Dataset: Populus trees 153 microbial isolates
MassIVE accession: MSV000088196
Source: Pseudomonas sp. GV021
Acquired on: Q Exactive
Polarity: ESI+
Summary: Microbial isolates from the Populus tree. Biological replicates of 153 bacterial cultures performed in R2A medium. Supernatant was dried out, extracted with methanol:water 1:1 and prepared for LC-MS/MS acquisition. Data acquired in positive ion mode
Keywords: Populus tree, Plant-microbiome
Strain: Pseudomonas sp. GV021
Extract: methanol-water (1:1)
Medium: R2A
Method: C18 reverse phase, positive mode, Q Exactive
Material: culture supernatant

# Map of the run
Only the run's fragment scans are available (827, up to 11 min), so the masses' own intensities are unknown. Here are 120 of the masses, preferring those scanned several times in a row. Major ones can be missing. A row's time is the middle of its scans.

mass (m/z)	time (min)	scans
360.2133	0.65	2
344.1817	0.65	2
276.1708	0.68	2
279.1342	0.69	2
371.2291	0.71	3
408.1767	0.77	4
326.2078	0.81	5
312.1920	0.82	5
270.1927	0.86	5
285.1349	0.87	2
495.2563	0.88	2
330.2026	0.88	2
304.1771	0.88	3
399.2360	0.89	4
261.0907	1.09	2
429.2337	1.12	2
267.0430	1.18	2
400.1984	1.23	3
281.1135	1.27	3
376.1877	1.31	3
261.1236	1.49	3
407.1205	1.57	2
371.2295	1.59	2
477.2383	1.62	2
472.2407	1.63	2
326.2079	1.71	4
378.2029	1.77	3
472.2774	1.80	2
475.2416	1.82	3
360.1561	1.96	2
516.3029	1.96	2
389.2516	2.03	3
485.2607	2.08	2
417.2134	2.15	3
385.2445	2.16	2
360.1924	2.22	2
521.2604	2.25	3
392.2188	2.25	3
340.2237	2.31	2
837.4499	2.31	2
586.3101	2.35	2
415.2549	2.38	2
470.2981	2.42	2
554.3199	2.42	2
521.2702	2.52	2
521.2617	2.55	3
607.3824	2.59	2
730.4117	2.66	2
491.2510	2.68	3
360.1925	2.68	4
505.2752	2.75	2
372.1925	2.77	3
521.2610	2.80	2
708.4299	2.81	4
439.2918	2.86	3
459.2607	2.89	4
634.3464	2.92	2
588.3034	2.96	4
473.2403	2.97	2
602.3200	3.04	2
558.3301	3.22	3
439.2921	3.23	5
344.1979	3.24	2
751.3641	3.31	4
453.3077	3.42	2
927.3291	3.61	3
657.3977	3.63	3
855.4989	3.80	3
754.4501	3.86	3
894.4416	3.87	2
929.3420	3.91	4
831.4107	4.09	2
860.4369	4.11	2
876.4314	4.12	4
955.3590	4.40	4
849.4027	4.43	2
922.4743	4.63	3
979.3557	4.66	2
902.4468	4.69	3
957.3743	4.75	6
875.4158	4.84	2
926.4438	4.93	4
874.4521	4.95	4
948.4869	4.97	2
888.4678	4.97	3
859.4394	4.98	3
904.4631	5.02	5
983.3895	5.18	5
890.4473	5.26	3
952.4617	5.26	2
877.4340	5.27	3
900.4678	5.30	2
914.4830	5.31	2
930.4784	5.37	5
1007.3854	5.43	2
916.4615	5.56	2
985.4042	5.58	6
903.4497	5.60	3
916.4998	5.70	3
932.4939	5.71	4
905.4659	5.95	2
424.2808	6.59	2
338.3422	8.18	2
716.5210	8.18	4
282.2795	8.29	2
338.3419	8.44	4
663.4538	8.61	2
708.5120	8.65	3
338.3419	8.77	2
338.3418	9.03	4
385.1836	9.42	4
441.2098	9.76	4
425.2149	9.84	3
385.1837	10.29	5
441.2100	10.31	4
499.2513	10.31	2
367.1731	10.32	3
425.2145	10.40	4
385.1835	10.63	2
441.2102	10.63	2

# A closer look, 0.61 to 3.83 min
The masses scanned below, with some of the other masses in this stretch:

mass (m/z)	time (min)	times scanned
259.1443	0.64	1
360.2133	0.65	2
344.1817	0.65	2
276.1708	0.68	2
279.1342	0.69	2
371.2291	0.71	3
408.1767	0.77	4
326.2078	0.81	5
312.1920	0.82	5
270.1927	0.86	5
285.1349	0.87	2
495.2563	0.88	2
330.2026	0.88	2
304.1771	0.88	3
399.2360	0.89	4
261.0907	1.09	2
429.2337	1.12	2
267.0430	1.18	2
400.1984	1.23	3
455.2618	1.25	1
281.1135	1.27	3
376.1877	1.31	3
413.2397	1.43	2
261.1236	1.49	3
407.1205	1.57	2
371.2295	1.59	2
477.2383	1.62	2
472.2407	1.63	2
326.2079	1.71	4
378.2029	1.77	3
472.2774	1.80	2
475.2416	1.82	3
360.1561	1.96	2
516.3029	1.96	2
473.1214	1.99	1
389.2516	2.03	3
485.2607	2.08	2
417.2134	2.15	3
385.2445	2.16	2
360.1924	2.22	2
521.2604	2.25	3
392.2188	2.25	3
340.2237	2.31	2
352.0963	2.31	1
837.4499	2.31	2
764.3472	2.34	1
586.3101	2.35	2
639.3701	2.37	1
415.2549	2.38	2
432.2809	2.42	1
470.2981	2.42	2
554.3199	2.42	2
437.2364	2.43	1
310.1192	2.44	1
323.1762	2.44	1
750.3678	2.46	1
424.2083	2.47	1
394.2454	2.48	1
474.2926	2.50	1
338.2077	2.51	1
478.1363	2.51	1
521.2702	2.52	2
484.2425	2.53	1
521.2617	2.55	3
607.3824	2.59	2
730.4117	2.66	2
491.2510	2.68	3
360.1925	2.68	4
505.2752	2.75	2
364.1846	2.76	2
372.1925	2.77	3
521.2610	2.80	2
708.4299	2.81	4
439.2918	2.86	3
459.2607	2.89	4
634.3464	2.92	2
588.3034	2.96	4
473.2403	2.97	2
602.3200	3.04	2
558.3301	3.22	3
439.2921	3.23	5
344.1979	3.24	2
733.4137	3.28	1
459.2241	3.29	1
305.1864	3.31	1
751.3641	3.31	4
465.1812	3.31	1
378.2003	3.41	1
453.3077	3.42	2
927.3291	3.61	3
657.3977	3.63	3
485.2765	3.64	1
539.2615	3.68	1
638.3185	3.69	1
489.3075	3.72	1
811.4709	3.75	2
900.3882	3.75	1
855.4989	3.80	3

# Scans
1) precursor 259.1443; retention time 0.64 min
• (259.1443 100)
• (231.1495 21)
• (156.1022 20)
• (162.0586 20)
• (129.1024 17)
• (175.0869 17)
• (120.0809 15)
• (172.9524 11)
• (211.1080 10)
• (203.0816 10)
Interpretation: The ion is C15H19N2O2+. Another ion of the same compound would help confirm this. Confidence 0.96.

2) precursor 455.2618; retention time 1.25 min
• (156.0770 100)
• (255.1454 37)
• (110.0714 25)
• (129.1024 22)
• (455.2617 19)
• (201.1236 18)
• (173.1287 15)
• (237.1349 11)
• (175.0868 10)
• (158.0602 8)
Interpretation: Ion C20H35N6O6+, likely [M+H]+ of C20H34N6O6; structure open. Confidence 0.80. Class: Polypeptides.

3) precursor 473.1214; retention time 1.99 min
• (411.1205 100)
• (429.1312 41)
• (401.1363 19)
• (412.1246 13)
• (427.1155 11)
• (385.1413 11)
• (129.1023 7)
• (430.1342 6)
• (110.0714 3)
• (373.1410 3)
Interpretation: Mass differences fit CO2 to 429.1312, CH2O2 to 427.1155. Ion C25H22NaO8+, likely [M+Na]+ of C25H22O8; structure open. Confidence 0.82.

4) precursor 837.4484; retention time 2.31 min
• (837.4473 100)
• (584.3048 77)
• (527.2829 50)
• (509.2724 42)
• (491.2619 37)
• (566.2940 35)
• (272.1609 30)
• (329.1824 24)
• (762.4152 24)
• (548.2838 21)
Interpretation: Mass differences fit C2H5NO2 to 762.4152.

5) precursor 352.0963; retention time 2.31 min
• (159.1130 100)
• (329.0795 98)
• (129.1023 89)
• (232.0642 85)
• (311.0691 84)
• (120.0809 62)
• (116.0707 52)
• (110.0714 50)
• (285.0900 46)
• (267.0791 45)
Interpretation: Tentative composition C15H18N3O5S+. Another ion of the same compound would help confirm this. Confidence 0.59.

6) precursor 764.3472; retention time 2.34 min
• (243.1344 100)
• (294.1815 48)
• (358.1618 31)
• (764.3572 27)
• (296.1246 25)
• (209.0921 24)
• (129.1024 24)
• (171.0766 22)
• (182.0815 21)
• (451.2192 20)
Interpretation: Fragments with one fitting formula: 171.0766 C7H11N2O3+.

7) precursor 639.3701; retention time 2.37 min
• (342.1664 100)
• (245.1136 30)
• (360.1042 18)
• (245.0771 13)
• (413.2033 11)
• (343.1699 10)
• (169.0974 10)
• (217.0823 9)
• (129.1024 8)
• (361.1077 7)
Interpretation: Ion C30H51N6O9+, likely [M+H]+ of C30H50N6O9; structure open. Confidence 0.86.

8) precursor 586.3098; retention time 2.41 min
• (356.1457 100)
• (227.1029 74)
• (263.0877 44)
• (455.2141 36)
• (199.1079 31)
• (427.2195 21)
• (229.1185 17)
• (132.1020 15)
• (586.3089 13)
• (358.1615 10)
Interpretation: Ion C26H44N5O10+, likely [M+H]+ of C26H43N5O10; structure open. Confidence 0.85.

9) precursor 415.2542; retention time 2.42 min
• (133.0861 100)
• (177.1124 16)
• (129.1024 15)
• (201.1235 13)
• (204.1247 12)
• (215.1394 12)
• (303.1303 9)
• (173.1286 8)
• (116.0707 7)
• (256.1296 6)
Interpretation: Tentative composition C19H35N4O6+. This scan alone may not settle the call. Confidence 0.71.
Ranked candidates for C19H34N4O6 [M+H]+:
  CC(C)C(NC(=O)C(NC(=O)C1CCCN1C(=O)C(N)C(C)O)C(C)C)C(=O)O (in silico) 0.11
  other 0.89

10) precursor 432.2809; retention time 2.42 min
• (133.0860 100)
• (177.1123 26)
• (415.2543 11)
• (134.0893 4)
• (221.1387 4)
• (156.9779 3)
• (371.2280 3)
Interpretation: Nonaethylene glycol, OCCOCCOCCOCCOCCOCCOCCOCCOCCO; C18H38O10, [M+NH4]+. No standard was run. Confidence 0.92. Class: Organooxygen compounds.
Ranked candidates for C18H38O10 [M+NH4]+:
  Nonaethylene glycol, OCCOCCOCCOCCOCCOCCOCCOCCOCCO 0.92
  other 0.08

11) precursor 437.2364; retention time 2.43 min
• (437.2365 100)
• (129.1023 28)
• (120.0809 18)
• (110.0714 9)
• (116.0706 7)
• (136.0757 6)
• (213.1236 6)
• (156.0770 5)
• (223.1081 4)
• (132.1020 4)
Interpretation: Comes out with scan 10, and together they fit one molecule, C18H38O10, as [M+NH4]+ there and [M+Na]+ here. From this scan alone: Fragments with one fitting formula: 156.0770 C6H10N3O2+, 136.0757 C8H10NO+, 120.0809 C8H10N+, 116.0706 C5H10NO2+, 110.0714 C5H8N3+. Possible markers: 136.0757 (tyrosine immonium), 120.0809 (phenylalanine immonium), 110.0714 (histidine immonium).

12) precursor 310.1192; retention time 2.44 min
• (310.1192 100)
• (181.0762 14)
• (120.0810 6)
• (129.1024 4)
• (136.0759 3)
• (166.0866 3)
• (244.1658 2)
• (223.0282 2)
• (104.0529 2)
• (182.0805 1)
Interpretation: Mass differences fit C5H7NO3 to 181.0762. Tentative composition C17H16N3O3+. This scan alone may not settle the call. Confidence 0.75.

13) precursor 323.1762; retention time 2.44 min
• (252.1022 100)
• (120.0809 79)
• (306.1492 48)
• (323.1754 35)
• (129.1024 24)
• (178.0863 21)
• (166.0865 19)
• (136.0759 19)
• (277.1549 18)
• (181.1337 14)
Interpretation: Mass differences fit NH3 to 306.1492. Fragments with one fitting formula: 136.0759 C8H10NO+, 120.0809 C8H10N+. Possible markers: 136.0759 (tyrosine immonium), 120.0809 (phenylalanine immonium). Candidate ion formulas, none certain: C20H23N2O2+ 0.67.

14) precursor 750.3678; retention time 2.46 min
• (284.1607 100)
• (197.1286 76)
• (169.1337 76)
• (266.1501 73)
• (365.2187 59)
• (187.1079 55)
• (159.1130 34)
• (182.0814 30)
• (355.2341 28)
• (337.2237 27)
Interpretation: Fragments with one fitting formula: 169.1337 C9H17N2O+, 159.1130 C7H15N2O2+.

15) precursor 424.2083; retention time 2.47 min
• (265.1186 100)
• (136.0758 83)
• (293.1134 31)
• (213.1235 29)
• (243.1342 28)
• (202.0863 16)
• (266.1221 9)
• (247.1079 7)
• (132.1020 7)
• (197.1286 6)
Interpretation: [M+H]+ of C20H29N3O7; a weak lead is Tyr-Leu-Glu, CC(C)CC(NC(=O)C(N)Cc1ccc(O)cc1)C(=O)NC(CCC(=O)O)C(=O)O or something close to it. Confidence 0.51.

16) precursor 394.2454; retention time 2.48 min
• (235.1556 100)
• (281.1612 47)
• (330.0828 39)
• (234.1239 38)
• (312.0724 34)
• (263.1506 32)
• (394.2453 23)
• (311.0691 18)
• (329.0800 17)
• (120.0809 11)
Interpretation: Fragments with one fitting formula: 120.0809 C8H10N+.

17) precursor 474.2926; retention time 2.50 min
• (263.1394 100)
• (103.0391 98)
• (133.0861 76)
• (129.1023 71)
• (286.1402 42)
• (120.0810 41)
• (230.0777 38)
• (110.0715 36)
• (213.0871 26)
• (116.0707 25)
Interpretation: Ion C21H40N5O7+, likely [M+H]+ of C21H39N5O7; structure open. This scan alone may not settle the call. Confidence 0.90.

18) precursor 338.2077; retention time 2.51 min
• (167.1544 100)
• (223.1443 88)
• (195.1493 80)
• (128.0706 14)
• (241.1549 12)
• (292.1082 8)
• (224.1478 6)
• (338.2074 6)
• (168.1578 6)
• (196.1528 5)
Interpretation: Ion C17H28N3O4+, likely [M+H]+ of C17H27N3O4; structure open. Confidence 0.89. Class: Carboxylic acids and derivatives.

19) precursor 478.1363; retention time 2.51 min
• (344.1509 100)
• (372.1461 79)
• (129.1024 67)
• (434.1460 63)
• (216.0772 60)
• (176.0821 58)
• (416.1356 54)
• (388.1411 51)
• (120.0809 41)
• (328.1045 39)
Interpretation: Mass differences fit CO2 to 434.1460. Fragments with one fitting formula: 120.0809 C8H10N+. Possible markers: 120.0809 (phenylalanine immonium).

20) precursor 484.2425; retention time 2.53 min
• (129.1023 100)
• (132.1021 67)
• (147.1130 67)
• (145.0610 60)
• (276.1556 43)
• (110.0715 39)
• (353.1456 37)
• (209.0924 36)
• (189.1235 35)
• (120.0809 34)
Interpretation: Tentative composition C21H34N5O8+. This scan alone may not settle the call. Confidence 0.73.

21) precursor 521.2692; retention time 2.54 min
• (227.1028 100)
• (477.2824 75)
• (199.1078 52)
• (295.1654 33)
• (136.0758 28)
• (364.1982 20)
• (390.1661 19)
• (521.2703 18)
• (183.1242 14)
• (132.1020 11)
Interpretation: Tentative composition C23H41N2O11+. This scan alone may not settle the call. Confidence 0.53.

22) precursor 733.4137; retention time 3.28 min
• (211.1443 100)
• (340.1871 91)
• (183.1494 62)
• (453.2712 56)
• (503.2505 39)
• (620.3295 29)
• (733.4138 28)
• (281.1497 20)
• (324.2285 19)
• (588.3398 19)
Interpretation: Ion C36H57N6O10+, likely [M+H]+ of C36H56N6O10; structure open. Confidence 0.97. Class: Polypeptides.

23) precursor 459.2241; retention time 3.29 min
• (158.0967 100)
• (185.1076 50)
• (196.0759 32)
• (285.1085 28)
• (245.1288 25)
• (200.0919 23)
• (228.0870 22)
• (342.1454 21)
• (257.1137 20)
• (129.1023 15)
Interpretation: Ion C23H31N4O6+, likely [M+H]+ of C23H30N4O6; structure open. Confidence 0.95. Class: Carboxylic acids and derivatives.

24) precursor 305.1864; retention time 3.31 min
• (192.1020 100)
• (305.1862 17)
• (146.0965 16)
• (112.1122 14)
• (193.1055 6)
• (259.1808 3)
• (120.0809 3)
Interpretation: Ion C17H25N2O3+, likely [M+H]+ of C17H24N2O3; structure open. Confidence 0.77. Class: Carboxylic acids and derivatives.

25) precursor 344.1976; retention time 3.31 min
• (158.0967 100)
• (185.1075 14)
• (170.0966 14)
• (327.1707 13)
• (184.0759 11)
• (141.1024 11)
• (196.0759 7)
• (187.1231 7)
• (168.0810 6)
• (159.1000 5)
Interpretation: Ion C19H26N3O3+, likely [M+H]+ of C19H25N3O3; structure open. Confidence 1.00.
Ranked candidates for C19H25N3O3 [M+H]+:
  CCC(C)C(NC(=O)C1Cc2c([nH]c3ccccc23)C(C)N1)C(=O)O (in silico) 0.11
  CC(C)CC(NC(=O)C1Cc2c([nH]c3ccccc23)C(C)N1)C(=O)O (in silico) 0.03
  other 0.86

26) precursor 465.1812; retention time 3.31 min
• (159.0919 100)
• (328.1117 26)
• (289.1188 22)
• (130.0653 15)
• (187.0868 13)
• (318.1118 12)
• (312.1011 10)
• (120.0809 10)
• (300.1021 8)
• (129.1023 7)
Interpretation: Tentative composition C21H29N4O6S+. Confidence 0.69.
Ranked candidates for C21H28N4O6S [M+H]+:
  CSCCC(NC(=O)C(N)Cc1c[nH]c2ccccc12)C(=O)NC(CCC(=O)O)C(=O)O 0.13
  CSCCC(NC(=O)C(CCC(=O)O)NC(=O)C(N)Cc1c[nH]c2ccccc12)C(=O)O 0.11
  CSCCC(NC(=O)C(Cc1c[nH]c2ccccc12)NC(=O)C(N)CCC(=O)O)C(=O)O 0.10
  CSCCC(N)C(=O)NC(Cc1c[nH]c2ccccc12)C(=O)NC(CCC(=O)O)C(=O)O 0.05
  other 0.61

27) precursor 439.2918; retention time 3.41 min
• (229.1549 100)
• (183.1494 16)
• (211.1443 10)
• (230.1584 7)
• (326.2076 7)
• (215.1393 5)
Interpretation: Ion C22H39N4O5+, likely [M+H]+ of C22H38N4O5; structure open. Confidence 0.95. Class: Polypeptides.
Ranked candidates for C22H38N4O5 [M+H]+:
  CC(C)CC(N)C(=O)N1CCCC1C(=O)N1CCCC1C(=O)NC(CC(C)C)C(=O)O 0.13
  CCC(C)C(N)C(=O)N1CCCC1C(=O)N1CCCC1C(=O)NC(CC(C)C)C(=O)O (in silico) 0.06
  CCC(C)C(N)C(=O)N1CCCC1C(=O)N1CCCC1C(=O)NC(C(=O)O)C(C)CC (in silico) 0.05
  CCC(C)C(NC(=O)C1CCCN1C(=O)C1CCCN1C(=O)C(N)CC(C)C)C(=O)O (in silico) 0.04
  other 0.72

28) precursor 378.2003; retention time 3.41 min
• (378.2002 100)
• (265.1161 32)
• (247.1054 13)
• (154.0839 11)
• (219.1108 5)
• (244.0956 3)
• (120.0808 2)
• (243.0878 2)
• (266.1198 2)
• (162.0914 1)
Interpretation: Ion C17H29N3NaO5+, likely [M+Na]+ of C17H29N3O5; structure open. Confidence 0.97.
Ranked candidates for C17H29N3O5 [M+Na]+:
  CC(C)CC(NC(=O)C(CC(C)C)NC(=O)C1CCC(=O)N1)C(=O)O (in silico) 0.05
  CCC(C)C(NC(=O)C1CCC(=O)N1)C(=O)NC(CC(C)C)C(=O)O (in silico) 0.04
  CCC(C)C(NC(=O)C(NC(=O)C1CCC(=O)N1)C(C)CC)C(=O)O (in silico) 0.03
  CCC(C)C(NC(=O)C(CC(C)C)NC(=O)C1CCC(=O)N1)C(=O)O (in silico) 0.03
  other 0.85

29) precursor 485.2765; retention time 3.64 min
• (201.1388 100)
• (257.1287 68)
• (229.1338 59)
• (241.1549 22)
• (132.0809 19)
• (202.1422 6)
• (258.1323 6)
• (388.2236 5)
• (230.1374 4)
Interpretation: Ion C26H37N4O5+, likely [M+H]+ of C26H36N4O5; structure open. Confidence 0.95. Class: Carboxylic acids and derivatives.

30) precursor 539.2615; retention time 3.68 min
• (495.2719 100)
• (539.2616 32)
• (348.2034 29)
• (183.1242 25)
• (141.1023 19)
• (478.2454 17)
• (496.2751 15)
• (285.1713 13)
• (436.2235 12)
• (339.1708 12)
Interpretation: Ion C27H35N6O6+, likely [M+H]+ of C27H34N6O6; structure open. Confidence 0.95. Class: Carboxylic acids and derivatives.

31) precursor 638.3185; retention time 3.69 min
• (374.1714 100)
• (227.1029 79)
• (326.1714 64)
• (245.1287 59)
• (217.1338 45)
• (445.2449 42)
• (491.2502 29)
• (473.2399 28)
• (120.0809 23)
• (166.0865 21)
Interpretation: Ion C33H44N5O8+, likely [M+H]+ of C33H43N5O8; structure open. Confidence 1.00.
Ranked candidates for C33H43N5O8 [M+H]+:
  CC(C)C(NC(=O)C(CCC(=O)O)NC(=O)C1CCCN1C(=O)C(N)Cc1ccccc1)C(=O)NC(Cc1ccccc1)C(=O)O (in silico) 0.22
  other 0.78

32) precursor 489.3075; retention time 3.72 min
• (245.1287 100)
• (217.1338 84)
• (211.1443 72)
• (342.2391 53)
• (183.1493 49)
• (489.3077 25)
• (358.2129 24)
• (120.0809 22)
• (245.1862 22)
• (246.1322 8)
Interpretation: Ion C26H41N4O5+, likely [M+H]+ of C26H40N4O5; structure open. Confidence 1.00. Class: Polypeptides.

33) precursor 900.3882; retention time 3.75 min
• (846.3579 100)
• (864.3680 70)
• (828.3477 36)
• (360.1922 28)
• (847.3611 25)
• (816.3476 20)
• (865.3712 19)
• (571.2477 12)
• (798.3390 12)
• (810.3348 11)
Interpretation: Mass differences fit 2 H2O to 864.3680, 3 H2O to 846.3579.

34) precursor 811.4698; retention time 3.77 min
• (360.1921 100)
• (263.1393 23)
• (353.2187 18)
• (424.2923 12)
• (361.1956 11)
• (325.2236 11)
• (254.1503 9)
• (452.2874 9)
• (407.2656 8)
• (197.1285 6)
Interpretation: Tentative composition C41H63N8O9+. Confidence 0.76.

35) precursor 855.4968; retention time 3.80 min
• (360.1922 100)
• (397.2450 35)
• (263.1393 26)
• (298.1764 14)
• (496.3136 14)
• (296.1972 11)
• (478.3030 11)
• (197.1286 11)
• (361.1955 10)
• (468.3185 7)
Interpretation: [M+H]+ of C43H66N8O10; a weak lead is CC(C)C(NC(=O)C(NC(=O)C1CCCN1C(=O)C(N)C(C)O)C(C)C)C(=O)NC(C(=O)N1CCCC1C(=O)N1CCCC1C(=O)NC(Cc1ccccc1)C(=O)O)C(C)C or something close to it. Confidence 0.63.

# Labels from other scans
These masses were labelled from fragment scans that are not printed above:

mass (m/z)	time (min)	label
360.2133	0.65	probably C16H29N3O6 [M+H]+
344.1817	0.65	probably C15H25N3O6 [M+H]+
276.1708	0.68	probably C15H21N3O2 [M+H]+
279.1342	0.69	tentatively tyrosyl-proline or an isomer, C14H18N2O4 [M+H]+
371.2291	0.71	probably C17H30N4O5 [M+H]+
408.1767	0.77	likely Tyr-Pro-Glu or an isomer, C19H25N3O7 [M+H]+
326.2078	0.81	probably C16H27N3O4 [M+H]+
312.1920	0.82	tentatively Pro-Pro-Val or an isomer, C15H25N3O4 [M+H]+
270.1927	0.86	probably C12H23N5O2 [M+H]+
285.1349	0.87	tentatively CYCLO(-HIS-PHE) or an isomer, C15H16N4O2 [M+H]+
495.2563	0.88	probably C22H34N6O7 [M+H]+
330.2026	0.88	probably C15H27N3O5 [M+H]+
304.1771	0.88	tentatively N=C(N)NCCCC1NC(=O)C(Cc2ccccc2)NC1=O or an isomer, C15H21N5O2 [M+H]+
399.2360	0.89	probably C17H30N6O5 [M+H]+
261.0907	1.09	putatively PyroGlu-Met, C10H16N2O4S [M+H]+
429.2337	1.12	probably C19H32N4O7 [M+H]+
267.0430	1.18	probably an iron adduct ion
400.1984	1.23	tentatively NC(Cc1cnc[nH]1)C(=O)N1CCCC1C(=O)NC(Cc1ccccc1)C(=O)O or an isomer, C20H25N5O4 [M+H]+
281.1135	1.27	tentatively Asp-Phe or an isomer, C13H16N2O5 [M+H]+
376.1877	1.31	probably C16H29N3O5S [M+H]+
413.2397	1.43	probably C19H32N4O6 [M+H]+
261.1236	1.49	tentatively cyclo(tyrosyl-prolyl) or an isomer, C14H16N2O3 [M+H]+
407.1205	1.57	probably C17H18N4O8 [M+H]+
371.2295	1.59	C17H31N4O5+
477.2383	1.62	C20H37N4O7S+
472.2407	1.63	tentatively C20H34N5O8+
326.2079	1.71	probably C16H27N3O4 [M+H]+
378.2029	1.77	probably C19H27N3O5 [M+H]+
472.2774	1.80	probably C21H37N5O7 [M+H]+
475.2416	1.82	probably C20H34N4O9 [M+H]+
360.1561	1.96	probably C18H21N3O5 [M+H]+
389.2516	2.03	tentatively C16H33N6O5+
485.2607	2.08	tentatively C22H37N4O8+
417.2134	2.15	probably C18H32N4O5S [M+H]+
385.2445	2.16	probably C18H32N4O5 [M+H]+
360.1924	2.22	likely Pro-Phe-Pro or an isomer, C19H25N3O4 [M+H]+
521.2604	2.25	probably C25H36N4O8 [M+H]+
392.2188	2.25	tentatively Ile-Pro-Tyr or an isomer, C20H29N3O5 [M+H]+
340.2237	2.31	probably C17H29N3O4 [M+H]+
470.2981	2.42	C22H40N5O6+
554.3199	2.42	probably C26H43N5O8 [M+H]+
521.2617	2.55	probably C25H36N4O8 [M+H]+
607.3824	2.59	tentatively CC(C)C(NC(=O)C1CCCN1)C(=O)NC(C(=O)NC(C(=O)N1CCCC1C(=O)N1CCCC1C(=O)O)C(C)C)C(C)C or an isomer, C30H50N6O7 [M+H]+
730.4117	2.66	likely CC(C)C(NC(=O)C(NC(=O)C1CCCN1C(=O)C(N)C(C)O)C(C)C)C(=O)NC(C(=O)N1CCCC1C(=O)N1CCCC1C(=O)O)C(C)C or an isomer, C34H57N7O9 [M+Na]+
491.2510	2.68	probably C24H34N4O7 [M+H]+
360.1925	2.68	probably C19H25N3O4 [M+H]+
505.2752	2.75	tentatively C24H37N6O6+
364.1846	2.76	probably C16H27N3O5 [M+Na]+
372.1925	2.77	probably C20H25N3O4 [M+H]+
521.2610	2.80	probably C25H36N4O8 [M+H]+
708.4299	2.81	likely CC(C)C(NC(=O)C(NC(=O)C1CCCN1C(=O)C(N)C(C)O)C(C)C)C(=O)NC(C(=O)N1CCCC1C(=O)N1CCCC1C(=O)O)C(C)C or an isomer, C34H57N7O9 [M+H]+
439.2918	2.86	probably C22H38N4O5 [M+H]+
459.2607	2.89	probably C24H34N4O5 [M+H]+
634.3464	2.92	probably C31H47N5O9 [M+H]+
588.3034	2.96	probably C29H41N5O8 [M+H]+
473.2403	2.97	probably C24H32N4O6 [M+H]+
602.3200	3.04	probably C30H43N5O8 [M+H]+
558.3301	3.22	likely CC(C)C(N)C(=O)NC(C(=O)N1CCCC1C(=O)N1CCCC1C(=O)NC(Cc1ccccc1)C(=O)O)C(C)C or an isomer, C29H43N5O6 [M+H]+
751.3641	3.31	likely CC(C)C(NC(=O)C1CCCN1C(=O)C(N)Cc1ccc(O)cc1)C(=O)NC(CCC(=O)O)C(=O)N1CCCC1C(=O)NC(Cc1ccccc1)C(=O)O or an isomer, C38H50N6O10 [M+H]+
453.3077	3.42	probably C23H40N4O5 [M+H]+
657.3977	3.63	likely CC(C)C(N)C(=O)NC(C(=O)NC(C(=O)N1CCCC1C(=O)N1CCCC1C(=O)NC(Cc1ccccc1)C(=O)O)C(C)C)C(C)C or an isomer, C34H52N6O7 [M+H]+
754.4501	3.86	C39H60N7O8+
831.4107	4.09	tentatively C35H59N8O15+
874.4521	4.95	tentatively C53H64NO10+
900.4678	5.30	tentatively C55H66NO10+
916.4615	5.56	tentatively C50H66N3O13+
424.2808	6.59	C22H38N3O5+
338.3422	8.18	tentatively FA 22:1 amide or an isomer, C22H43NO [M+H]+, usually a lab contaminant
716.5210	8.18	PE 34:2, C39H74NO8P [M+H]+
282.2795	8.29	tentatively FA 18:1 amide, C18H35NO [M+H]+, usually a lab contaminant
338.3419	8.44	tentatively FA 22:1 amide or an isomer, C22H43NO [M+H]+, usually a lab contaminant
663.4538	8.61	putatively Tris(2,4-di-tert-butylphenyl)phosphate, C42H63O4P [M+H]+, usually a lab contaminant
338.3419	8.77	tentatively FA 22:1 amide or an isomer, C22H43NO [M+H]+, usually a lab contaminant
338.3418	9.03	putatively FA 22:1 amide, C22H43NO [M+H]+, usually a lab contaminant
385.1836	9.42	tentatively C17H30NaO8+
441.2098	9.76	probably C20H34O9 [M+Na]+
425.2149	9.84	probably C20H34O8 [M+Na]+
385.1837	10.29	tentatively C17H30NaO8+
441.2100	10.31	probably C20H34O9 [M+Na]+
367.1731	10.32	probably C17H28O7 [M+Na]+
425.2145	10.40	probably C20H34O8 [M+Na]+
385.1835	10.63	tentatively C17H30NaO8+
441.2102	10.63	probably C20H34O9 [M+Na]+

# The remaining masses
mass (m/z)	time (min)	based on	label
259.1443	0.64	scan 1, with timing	probably [M+H-NH3]+ of the molecule that gives 276.1708 (C15H21N3O2)
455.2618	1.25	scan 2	probably C20H34N6O6 [M+H]+
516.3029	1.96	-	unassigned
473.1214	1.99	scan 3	probably C25H22O8 [M+Na]+
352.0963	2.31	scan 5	tentatively C15H18N3O5S+
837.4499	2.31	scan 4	unassigned
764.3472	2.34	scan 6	unassigned
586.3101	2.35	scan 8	probably C26H43N5O10 [M+H]+
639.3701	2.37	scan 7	probably C30H50N6O9 [M+H]+
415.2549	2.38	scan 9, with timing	tentatively C19H35N4O6+, though it may just be [M+H]+ of the molecule that gives 432.2809 (Nonaethylene glycol), usually a lab contaminant
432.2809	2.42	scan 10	Nonaethylene glycol, C18H38O10 [M+NH4]+, usually a lab contaminant
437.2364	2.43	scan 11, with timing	probably [M+Na]+ of the molecule that gives 432.2809 (Nonaethylene glycol), usually a lab contaminant
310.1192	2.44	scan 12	tentatively C17H16N3O3+
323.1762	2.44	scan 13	unassigned
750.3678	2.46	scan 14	unassigned
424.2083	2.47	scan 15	tentatively Tyr-Leu-Glu or an isomer, C20H29N3O7 [M+H]+
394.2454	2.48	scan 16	unassigned
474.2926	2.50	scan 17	probably C21H39N5O7 [M+H]+
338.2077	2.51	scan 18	probably C17H27N3O4 [M+H]+
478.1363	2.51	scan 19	unassigned
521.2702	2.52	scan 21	tentatively C23H41N2O11+
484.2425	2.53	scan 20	tentatively C21H34N5O8+
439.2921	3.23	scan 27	probably C22H38N4O5 [M+H]+
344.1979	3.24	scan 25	probably C19H25N3O3 [M+H]+
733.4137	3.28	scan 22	probably C36H56N6O10 [M+H]+
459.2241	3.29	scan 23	probably C23H30N4O6 [M+H]+
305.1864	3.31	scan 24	probably C17H24N2O3 [M+H]+
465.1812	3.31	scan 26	tentatively C21H29N4O6S+
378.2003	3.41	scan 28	probably C17H29N3O5 [M+Na]+
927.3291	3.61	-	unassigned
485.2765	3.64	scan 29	probably C26H36N4O5 [M+H]+
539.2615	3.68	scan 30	probably C27H34N6O6 [M+H]+
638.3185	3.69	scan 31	probably C33H43N5O8 [M+H]+
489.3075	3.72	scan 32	probably C26H40N4O5 [M+H]+
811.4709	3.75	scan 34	tentatively C41H63N8O9+
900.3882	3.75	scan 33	unassigned
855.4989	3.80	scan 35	tentatively CC(C)C(NC(=O)C(NC(=O)C1CCCN1C(=O)C(N)C(C)O)C(C)C)C(=O)NC(C(=O)N1CCCC1C(=O)N1CCCC1C(=O)NC(Cc1ccccc1)C(=O)O)C(C)C or an isomer, C43H66N8O10 [M+H]+
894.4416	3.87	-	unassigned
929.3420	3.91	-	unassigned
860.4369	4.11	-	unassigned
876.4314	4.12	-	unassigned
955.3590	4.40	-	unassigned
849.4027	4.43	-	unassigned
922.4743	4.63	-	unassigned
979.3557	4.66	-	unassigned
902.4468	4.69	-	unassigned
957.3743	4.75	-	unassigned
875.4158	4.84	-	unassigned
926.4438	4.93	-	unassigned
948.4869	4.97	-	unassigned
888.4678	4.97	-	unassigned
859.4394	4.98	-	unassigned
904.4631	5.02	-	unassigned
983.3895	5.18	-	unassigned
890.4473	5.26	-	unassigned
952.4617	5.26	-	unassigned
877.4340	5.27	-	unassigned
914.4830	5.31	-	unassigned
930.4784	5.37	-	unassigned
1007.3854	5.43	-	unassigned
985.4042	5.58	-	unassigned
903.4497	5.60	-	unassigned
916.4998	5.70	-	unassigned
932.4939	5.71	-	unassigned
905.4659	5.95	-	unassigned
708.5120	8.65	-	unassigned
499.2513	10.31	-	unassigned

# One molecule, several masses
- At 0.68 min, 2 masses probably come from one molecule, C15H21N3O2: 276.1708 [M+H]+ and 259.1443 [M+H-NH3]+.
- At 2.42 min, 2 masses probably come from one molecule, Nonaethylene glycol (C18H38O10), usually a lab contaminant: 432.2809 [M+NH4]+ and 437.2364 [M+Na]+.